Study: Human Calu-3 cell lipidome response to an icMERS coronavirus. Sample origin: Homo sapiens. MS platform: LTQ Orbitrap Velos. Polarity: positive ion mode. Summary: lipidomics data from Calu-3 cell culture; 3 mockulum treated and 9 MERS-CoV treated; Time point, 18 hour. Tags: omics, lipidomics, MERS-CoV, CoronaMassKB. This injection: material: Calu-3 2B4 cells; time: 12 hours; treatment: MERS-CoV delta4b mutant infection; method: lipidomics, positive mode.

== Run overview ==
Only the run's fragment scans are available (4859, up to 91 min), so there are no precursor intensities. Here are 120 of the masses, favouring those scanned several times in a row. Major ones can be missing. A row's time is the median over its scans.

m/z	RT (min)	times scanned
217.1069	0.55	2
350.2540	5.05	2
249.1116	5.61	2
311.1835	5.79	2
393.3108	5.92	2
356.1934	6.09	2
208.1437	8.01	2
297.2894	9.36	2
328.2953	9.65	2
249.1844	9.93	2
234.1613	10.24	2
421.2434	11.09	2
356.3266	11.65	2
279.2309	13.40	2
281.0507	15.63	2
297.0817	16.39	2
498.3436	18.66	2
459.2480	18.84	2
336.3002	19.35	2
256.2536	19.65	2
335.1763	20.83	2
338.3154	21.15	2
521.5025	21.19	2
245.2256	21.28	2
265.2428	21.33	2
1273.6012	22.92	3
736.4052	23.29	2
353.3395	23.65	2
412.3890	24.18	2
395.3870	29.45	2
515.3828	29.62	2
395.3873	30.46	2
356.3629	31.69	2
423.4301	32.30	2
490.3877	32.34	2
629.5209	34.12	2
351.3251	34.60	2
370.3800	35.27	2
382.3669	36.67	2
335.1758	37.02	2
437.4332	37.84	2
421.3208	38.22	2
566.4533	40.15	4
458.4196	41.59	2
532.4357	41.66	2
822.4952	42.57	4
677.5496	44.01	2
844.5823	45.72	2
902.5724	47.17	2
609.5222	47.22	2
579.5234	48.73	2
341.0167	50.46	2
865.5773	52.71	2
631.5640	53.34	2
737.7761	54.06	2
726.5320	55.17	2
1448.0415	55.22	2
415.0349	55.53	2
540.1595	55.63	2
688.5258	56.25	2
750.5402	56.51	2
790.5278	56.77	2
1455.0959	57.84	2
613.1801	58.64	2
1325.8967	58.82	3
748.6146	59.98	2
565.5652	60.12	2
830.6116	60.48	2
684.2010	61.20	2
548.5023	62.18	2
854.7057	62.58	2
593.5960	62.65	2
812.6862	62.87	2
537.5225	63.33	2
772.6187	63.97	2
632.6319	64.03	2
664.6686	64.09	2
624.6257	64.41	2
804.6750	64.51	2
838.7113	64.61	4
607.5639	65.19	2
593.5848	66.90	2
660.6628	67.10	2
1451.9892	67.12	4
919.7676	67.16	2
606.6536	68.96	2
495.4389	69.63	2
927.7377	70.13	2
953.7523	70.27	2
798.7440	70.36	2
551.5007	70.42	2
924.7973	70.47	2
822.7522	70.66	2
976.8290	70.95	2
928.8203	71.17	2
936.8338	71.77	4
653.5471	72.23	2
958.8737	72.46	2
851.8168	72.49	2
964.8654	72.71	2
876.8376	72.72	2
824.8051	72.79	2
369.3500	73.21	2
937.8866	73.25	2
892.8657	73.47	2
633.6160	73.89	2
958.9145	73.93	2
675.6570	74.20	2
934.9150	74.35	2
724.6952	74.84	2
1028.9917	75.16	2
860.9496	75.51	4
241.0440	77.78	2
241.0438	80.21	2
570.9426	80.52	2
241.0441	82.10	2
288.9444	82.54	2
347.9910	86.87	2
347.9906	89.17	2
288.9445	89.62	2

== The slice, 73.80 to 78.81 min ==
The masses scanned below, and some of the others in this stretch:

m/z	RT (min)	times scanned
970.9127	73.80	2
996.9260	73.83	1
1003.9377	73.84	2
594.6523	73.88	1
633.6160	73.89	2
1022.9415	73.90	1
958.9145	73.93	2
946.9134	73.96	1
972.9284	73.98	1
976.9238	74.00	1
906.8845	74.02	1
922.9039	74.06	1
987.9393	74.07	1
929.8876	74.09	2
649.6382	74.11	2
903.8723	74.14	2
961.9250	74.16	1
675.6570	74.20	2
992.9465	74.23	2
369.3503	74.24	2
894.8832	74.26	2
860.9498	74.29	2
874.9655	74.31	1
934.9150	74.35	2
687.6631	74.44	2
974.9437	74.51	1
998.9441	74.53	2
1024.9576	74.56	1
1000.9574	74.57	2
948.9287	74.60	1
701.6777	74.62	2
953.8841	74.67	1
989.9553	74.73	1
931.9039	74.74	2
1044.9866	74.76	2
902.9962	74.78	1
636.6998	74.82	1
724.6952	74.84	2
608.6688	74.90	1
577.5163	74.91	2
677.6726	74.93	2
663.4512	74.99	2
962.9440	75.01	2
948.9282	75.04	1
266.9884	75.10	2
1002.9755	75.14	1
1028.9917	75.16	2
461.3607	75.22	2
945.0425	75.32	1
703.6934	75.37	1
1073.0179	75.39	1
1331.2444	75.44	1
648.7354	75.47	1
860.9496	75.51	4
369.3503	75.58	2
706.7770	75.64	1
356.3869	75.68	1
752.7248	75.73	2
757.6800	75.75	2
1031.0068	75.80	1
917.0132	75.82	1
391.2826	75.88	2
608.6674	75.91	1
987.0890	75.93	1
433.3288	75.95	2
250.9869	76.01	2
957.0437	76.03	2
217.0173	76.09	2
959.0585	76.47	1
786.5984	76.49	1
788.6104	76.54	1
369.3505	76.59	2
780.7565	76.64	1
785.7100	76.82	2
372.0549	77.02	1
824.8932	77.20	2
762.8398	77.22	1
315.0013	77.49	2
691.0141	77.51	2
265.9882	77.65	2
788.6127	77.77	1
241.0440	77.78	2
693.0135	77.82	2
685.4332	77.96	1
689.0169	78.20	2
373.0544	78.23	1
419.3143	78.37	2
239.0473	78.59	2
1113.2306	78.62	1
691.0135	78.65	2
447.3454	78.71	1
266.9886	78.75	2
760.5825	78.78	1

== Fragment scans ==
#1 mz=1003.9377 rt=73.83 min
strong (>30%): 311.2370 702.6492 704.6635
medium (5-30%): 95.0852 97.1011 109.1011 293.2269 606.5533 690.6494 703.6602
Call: Ion formula probably C64H124NO6+.

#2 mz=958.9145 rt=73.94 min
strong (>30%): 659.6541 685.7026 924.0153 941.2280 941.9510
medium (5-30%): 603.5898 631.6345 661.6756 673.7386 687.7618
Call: Ion formula probably C62H120NO5+. This scan alone may not settle the call.

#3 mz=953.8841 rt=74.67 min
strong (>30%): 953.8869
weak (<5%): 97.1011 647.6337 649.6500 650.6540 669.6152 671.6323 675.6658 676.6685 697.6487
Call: Ion formula probably C61H118NaO5+.
Peak formulas, by exact mass: 953.8869 precursor; 697.6487 C45H86NaO3+; 669.6152 C43H82NaO3+; 649.6500 C43H85O3+; 97.1011 C7H13+

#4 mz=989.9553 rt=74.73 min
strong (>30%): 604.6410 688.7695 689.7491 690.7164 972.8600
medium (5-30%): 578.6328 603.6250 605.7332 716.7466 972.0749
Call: Ion formula probably C63H125N2O5+. Another ion of the same compound would help confirm this.

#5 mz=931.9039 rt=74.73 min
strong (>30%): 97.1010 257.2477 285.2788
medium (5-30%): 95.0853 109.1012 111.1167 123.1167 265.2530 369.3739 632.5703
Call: Ion formula probably C61H119O5+.
Peak formulas, by exact mass: 369.3739 C24H49O2+; 285.2788 C18H37O2+; 265.2530 C18H33O+; 257.2477 C16H33O2+; 123.1167 C9H15+; 111.1167 C8H15+; 109.1012 C8H13+; 97.1010 C7H13+; 95.0853 C7H11+

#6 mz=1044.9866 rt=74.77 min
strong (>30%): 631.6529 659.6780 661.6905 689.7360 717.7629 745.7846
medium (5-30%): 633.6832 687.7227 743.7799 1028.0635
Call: Ion formula probably C67H130NO6+. This scan alone may not settle the call.

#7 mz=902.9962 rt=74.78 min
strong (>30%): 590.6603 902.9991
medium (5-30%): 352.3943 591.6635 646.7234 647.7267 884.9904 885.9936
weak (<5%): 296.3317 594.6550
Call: Ion formula probably C62H128NO+.
Possible structures for C62H127NO [M+H]+ (probability): CCCCCCCCCCCCCCCCCCCCCC[N+]([O-])(CCCCCCCCCCCCCCCCCC)CCCCCCCCCCCCCCCCCCCCCC (in silico), p=0.17; other, p=0.83
Peak formulas, by exact mass: 902.9991 precursor; 884.9904 C62H126N+ loss of H2O; 646.7234 C45H92N+; 594.6550 C40H84NO+; 590.6603 C41H84N+; 352.3943 C24H50N+; 296.3317 C20H42N+

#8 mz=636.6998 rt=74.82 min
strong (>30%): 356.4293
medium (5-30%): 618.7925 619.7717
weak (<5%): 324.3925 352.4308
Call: Ion formula probably C43H90NO+. This scan alone may not settle the call. Some main peaks are unassigned, so the spectrum may be mixed.

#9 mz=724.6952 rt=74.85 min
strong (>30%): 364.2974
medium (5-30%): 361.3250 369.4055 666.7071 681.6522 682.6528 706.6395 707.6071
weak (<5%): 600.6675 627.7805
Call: Ion formula probably C49H90NO2+. This scan alone may not settle the call.

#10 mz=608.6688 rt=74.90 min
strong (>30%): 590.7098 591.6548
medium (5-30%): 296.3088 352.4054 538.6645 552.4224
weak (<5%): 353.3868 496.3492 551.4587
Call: Reads as inorganic or metal-containing ion.

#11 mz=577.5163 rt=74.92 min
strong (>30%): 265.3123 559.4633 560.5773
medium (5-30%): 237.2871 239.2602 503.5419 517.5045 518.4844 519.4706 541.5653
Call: The ion is C37H69O4+. This scan alone may not settle the call. Some main peaks are unassigned, so the spectrum may be mixed.

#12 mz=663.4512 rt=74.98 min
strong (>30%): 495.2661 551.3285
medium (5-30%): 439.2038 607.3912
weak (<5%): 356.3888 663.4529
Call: Tentatively Tris(2,4-di-tert-butylphenyl)phosphate, CC(C)(C)c1ccc(OP(=O)(Oc2ccc(C(C)(C)C)cc2C(C)(C)C)Oc2ccc(C(C)(C)C)cc2C(C)(C)C)c(C(C)(C)C)c1 (C42H63O4P, [M+H]+).
Possible structures for C42H63O4P [M+H]+ (probability): Tris(2,4-di-tert-butylphenyl)phosphate, CC(C)(C)c1ccc(OP(=O)(Oc2ccc(C(C)(C)C)cc2C(C)(C)C)Oc2ccc(C(C)(C)C)cc2C(C)(C)C)c(C(C)(C)C)c1, p=0.54; tris(3,5-ditert-butylphenyl) phosphate, CC(C)(C)c1cc(OP(=O)(Oc2cc(C(C)(C)C)cc(C(C)(C)C)c2)Oc2cc(C(C)(C)C)cc(C(C)(C)C)c2)cc(C(C)(C)C)c1, p=0.04; other, p=0.42
Peak formulas, by exact mass: 663.4529 precursor; 607.3912 C38H56O4P+ loss of C4H8; 551.3285 C34H48O4P+; 495.2661 C30H40O4P+; 439.2038 C26H32O4P+

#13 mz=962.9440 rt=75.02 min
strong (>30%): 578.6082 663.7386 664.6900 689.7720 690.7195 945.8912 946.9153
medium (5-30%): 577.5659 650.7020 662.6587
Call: Ion formula probably C62H124NO5+. This scan alone may not settle the call.

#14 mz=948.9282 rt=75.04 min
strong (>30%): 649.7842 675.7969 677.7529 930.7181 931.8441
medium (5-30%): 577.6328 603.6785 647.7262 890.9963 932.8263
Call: Ion formula probably C61H122NO5+.

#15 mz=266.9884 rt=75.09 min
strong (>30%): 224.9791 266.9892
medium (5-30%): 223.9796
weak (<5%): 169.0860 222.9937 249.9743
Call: Reads as inorganic or metal-containing ion.

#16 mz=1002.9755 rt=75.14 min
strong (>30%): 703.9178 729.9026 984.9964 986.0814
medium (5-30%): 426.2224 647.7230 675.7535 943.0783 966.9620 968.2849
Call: Ion formula probably C65H128NO5+. This scan alone may not settle the call.

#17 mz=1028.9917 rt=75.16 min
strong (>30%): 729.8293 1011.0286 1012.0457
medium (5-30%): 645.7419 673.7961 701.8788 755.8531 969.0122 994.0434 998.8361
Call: Ion formula probably C67H130NO5+. This scan alone may not settle the call.

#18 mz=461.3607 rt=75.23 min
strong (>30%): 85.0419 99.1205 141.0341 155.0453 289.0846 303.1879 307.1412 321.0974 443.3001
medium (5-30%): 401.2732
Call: Ion formula probably C29H49O4+. Some main peaks are unassigned, so the spectrum may be mixed.

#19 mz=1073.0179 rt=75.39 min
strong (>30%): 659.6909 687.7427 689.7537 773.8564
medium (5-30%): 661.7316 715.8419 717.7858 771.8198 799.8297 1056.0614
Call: Ion formula probably C69H134NO6+.

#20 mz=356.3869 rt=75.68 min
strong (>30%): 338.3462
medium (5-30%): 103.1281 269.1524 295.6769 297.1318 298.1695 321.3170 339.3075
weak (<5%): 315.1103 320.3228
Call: Ion formula probably C23H50NO+. This scan alone may not settle the call. Some main peaks are unassigned, so the spectrum may be mixed.

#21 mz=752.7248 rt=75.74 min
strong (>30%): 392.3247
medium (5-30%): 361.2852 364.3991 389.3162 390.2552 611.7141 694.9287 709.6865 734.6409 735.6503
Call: Ion formula probably C51H94NO2+. Some main peaks are unassigned, so the spectrum may be mixed.

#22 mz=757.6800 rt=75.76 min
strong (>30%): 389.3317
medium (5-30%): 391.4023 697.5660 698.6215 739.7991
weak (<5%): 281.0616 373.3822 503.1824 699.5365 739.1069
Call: Ion formula probably C51H90NaO2+. This scan alone may not settle the call. Some main peaks are unassigned, so the spectrum may be mixed.

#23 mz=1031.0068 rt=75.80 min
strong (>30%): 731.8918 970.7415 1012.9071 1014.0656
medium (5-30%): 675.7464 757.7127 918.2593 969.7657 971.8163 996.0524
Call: Ion formula probably C67H132NO5+.

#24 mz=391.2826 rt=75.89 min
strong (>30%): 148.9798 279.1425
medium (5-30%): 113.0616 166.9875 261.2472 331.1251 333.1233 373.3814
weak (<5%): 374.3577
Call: Ion formula probably C24H39O4+. This scan alone may not settle the call. Some main peaks are unassigned, so the spectrum may be mixed.

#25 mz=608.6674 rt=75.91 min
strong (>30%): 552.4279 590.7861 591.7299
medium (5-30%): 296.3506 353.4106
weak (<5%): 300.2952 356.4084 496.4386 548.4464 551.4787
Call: Reads as inorganic or metal-containing ion.

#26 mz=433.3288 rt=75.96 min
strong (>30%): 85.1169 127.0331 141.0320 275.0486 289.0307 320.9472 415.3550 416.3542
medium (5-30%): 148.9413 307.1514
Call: Ion formula probably C27H45O4+. This scan alone may not settle the call. Some main peaks are unassigned, so the spectrum may be mixed.

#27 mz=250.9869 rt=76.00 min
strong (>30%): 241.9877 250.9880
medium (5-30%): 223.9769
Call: Reads as inorganic or metal-containing ion.

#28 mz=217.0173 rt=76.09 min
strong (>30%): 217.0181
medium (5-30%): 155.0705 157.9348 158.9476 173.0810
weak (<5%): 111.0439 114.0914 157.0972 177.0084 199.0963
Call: Unknown.

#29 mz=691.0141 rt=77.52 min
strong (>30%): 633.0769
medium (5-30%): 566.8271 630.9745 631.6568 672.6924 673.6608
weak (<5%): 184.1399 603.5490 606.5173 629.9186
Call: Reads as inorganic or metal-containing ion.

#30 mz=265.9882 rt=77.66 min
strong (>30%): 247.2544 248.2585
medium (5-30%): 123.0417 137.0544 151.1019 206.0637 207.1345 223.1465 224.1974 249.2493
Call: Reads as inorganic or metal-containing ion. This scan alone may not settle the call.

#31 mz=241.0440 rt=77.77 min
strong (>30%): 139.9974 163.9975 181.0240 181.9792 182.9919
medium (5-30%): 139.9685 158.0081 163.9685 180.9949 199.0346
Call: Precursor loses C2H2O to 199.0346, C2H4O2 to 181.0240.

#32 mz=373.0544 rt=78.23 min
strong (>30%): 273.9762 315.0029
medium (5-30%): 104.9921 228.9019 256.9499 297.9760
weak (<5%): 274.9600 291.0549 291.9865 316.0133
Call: Reads as inorganic or metal-containing ion.

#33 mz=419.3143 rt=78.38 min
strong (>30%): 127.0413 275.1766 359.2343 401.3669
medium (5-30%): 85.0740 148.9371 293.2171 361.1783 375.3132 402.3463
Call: Ion formula probably C26H43O4+. Some main peaks are unassigned, so the spectrum may be mixed.

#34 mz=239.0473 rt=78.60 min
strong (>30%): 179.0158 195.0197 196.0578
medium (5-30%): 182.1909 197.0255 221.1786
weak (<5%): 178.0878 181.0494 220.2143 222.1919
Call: Reads as inorganic or metal-containing ion. This scan alone may not settle the call.

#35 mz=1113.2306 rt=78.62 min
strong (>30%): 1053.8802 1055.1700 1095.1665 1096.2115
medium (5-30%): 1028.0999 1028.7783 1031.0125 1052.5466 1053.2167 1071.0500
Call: Precursor loses NH3 to 1096.2115, C2H4O2 to 1053.2167.

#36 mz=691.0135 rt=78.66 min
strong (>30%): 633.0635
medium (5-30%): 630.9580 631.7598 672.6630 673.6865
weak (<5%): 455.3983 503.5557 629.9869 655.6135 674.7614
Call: Reads as inorganic or metal-containing ion. This scan alone may not settle the call.

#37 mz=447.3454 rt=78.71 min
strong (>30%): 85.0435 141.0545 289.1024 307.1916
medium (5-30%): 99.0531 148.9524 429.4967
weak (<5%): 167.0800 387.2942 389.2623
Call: Ion formula probably C28H47O4+. This scan alone may not settle the call. Some main peaks are unassigned, so the spectrum may be mixed.

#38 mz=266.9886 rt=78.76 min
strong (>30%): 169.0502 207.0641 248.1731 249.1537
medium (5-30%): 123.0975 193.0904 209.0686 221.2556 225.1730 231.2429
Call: Reads as inorganic or metal-containing ion. This scan alone may not settle the call.

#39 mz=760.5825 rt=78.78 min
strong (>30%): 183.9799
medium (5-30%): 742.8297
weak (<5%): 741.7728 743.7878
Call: The ion is C42H83NO8P+.

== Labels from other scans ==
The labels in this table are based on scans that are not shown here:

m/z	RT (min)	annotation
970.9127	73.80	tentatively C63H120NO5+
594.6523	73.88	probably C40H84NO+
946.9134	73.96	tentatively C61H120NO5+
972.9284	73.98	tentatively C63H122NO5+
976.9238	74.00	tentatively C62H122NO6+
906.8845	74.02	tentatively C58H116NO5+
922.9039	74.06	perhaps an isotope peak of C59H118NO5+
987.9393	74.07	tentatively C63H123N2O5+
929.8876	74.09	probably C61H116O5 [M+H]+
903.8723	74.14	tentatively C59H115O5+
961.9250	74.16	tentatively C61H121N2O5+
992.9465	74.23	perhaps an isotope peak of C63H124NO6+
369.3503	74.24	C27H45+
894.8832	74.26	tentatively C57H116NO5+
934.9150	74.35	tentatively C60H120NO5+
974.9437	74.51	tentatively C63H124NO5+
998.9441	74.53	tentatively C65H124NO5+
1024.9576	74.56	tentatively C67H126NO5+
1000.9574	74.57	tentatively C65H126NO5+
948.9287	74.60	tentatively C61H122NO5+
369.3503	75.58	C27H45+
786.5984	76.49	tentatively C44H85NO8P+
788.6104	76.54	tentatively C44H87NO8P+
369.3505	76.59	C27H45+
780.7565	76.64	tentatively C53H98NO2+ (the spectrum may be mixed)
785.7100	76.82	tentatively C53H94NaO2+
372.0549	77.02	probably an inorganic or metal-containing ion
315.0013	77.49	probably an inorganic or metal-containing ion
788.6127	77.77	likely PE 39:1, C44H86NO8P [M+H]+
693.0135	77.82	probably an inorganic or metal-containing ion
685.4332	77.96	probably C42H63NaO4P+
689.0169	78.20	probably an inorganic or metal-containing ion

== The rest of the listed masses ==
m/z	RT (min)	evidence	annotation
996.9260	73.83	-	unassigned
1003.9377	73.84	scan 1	perhaps an isotope peak of C64H124NO6+
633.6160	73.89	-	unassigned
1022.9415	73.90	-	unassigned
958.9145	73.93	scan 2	tentatively C62H120NO5+
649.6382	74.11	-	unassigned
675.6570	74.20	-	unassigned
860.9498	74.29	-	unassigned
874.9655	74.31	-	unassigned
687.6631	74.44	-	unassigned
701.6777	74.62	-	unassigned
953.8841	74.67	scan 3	tentatively C61H118NaO5+
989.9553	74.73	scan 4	tentatively C63H125N2O5+
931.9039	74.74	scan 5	tentatively C61H119O5+
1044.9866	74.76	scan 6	tentatively C67H130NO6+
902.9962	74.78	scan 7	tentatively C62H128NO+
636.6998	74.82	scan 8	tentatively C43H90NO+ (the spectrum may be mixed)
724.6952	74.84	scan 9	tentatively C49H90NO2+
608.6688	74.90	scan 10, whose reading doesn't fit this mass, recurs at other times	unassigned (perhaps background, or a peak's tail)
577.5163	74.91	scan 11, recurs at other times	probably C37H69O4+ (the spectrum may be mixed) (perhaps background, or a peak's tail)
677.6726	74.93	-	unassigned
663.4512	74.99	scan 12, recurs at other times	tentatively Tris(2,4-di-tert-butylphenyl)phosphate, C42H63O4P [M+H]+, usually a lab contaminant (perhaps background, or a peak's tail)
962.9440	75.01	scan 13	tentatively C62H124NO5+
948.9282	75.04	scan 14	tentatively C61H122NO5+
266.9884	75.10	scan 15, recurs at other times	probably an inorganic or metal-containing ion (perhaps background, or a peak's tail)
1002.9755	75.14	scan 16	tentatively C65H128NO5+
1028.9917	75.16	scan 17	tentatively C67H130NO5+
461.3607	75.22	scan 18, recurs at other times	tentatively C29H49O4+ (the spectrum may be mixed) (perhaps background, or a peak's tail)
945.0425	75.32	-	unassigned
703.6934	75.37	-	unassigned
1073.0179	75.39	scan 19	tentatively C69H134NO6+
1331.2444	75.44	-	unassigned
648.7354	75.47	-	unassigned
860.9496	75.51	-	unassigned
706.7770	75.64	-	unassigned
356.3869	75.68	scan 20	tentatively C23H50NO+ (the spectrum may be mixed)
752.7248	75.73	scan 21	tentatively C51H94NO2+ (the spectrum may be mixed)
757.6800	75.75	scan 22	tentatively C51H90NaO2+ (the spectrum may be mixed)
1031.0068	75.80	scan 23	tentatively C67H132NO5+
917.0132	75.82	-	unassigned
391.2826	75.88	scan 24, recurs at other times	tentatively C24H39O4+ (the spectrum may be mixed) (perhaps background, or a peak's tail)
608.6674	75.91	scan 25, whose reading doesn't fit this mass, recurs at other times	unassigned (perhaps background, or a peak's tail)
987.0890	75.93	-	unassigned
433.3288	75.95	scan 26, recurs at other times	tentatively C27H45O4+ (the spectrum may be mixed) (perhaps background, or a peak's tail)
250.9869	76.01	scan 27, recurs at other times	probably an inorganic or metal-containing ion (perhaps background, or a peak's tail)
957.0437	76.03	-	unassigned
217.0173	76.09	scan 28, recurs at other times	unassigned (perhaps background, or a peak's tail)
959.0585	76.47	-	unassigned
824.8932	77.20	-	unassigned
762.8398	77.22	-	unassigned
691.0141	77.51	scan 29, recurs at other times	probably an inorganic or metal-containing ion (perhaps background, or a peak's tail)
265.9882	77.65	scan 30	probably an inorganic or metal-containing ion
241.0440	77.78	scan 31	unassigned
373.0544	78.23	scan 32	probably an inorganic or metal-containing ion
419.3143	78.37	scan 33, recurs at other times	tentatively C26H43O4+ (the spectrum may be mixed) (perhaps background, or a peak's tail)
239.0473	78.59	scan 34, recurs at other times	probably an inorganic or metal-containing ion (perhaps background, or a peak's tail)
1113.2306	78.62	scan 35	unassigned
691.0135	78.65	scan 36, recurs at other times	probably an inorganic or metal-containing ion (perhaps background, or a peak's tail)
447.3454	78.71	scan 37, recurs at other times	tentatively C28H47O4+ (the spectrum may be mixed) (perhaps background, or a peak's tail)
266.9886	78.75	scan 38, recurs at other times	probably an inorganic or metal-containing ion (perhaps background, or a peak's tail)
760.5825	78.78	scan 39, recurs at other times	C42H83NO8P+ (perhaps background, or a peak's tail)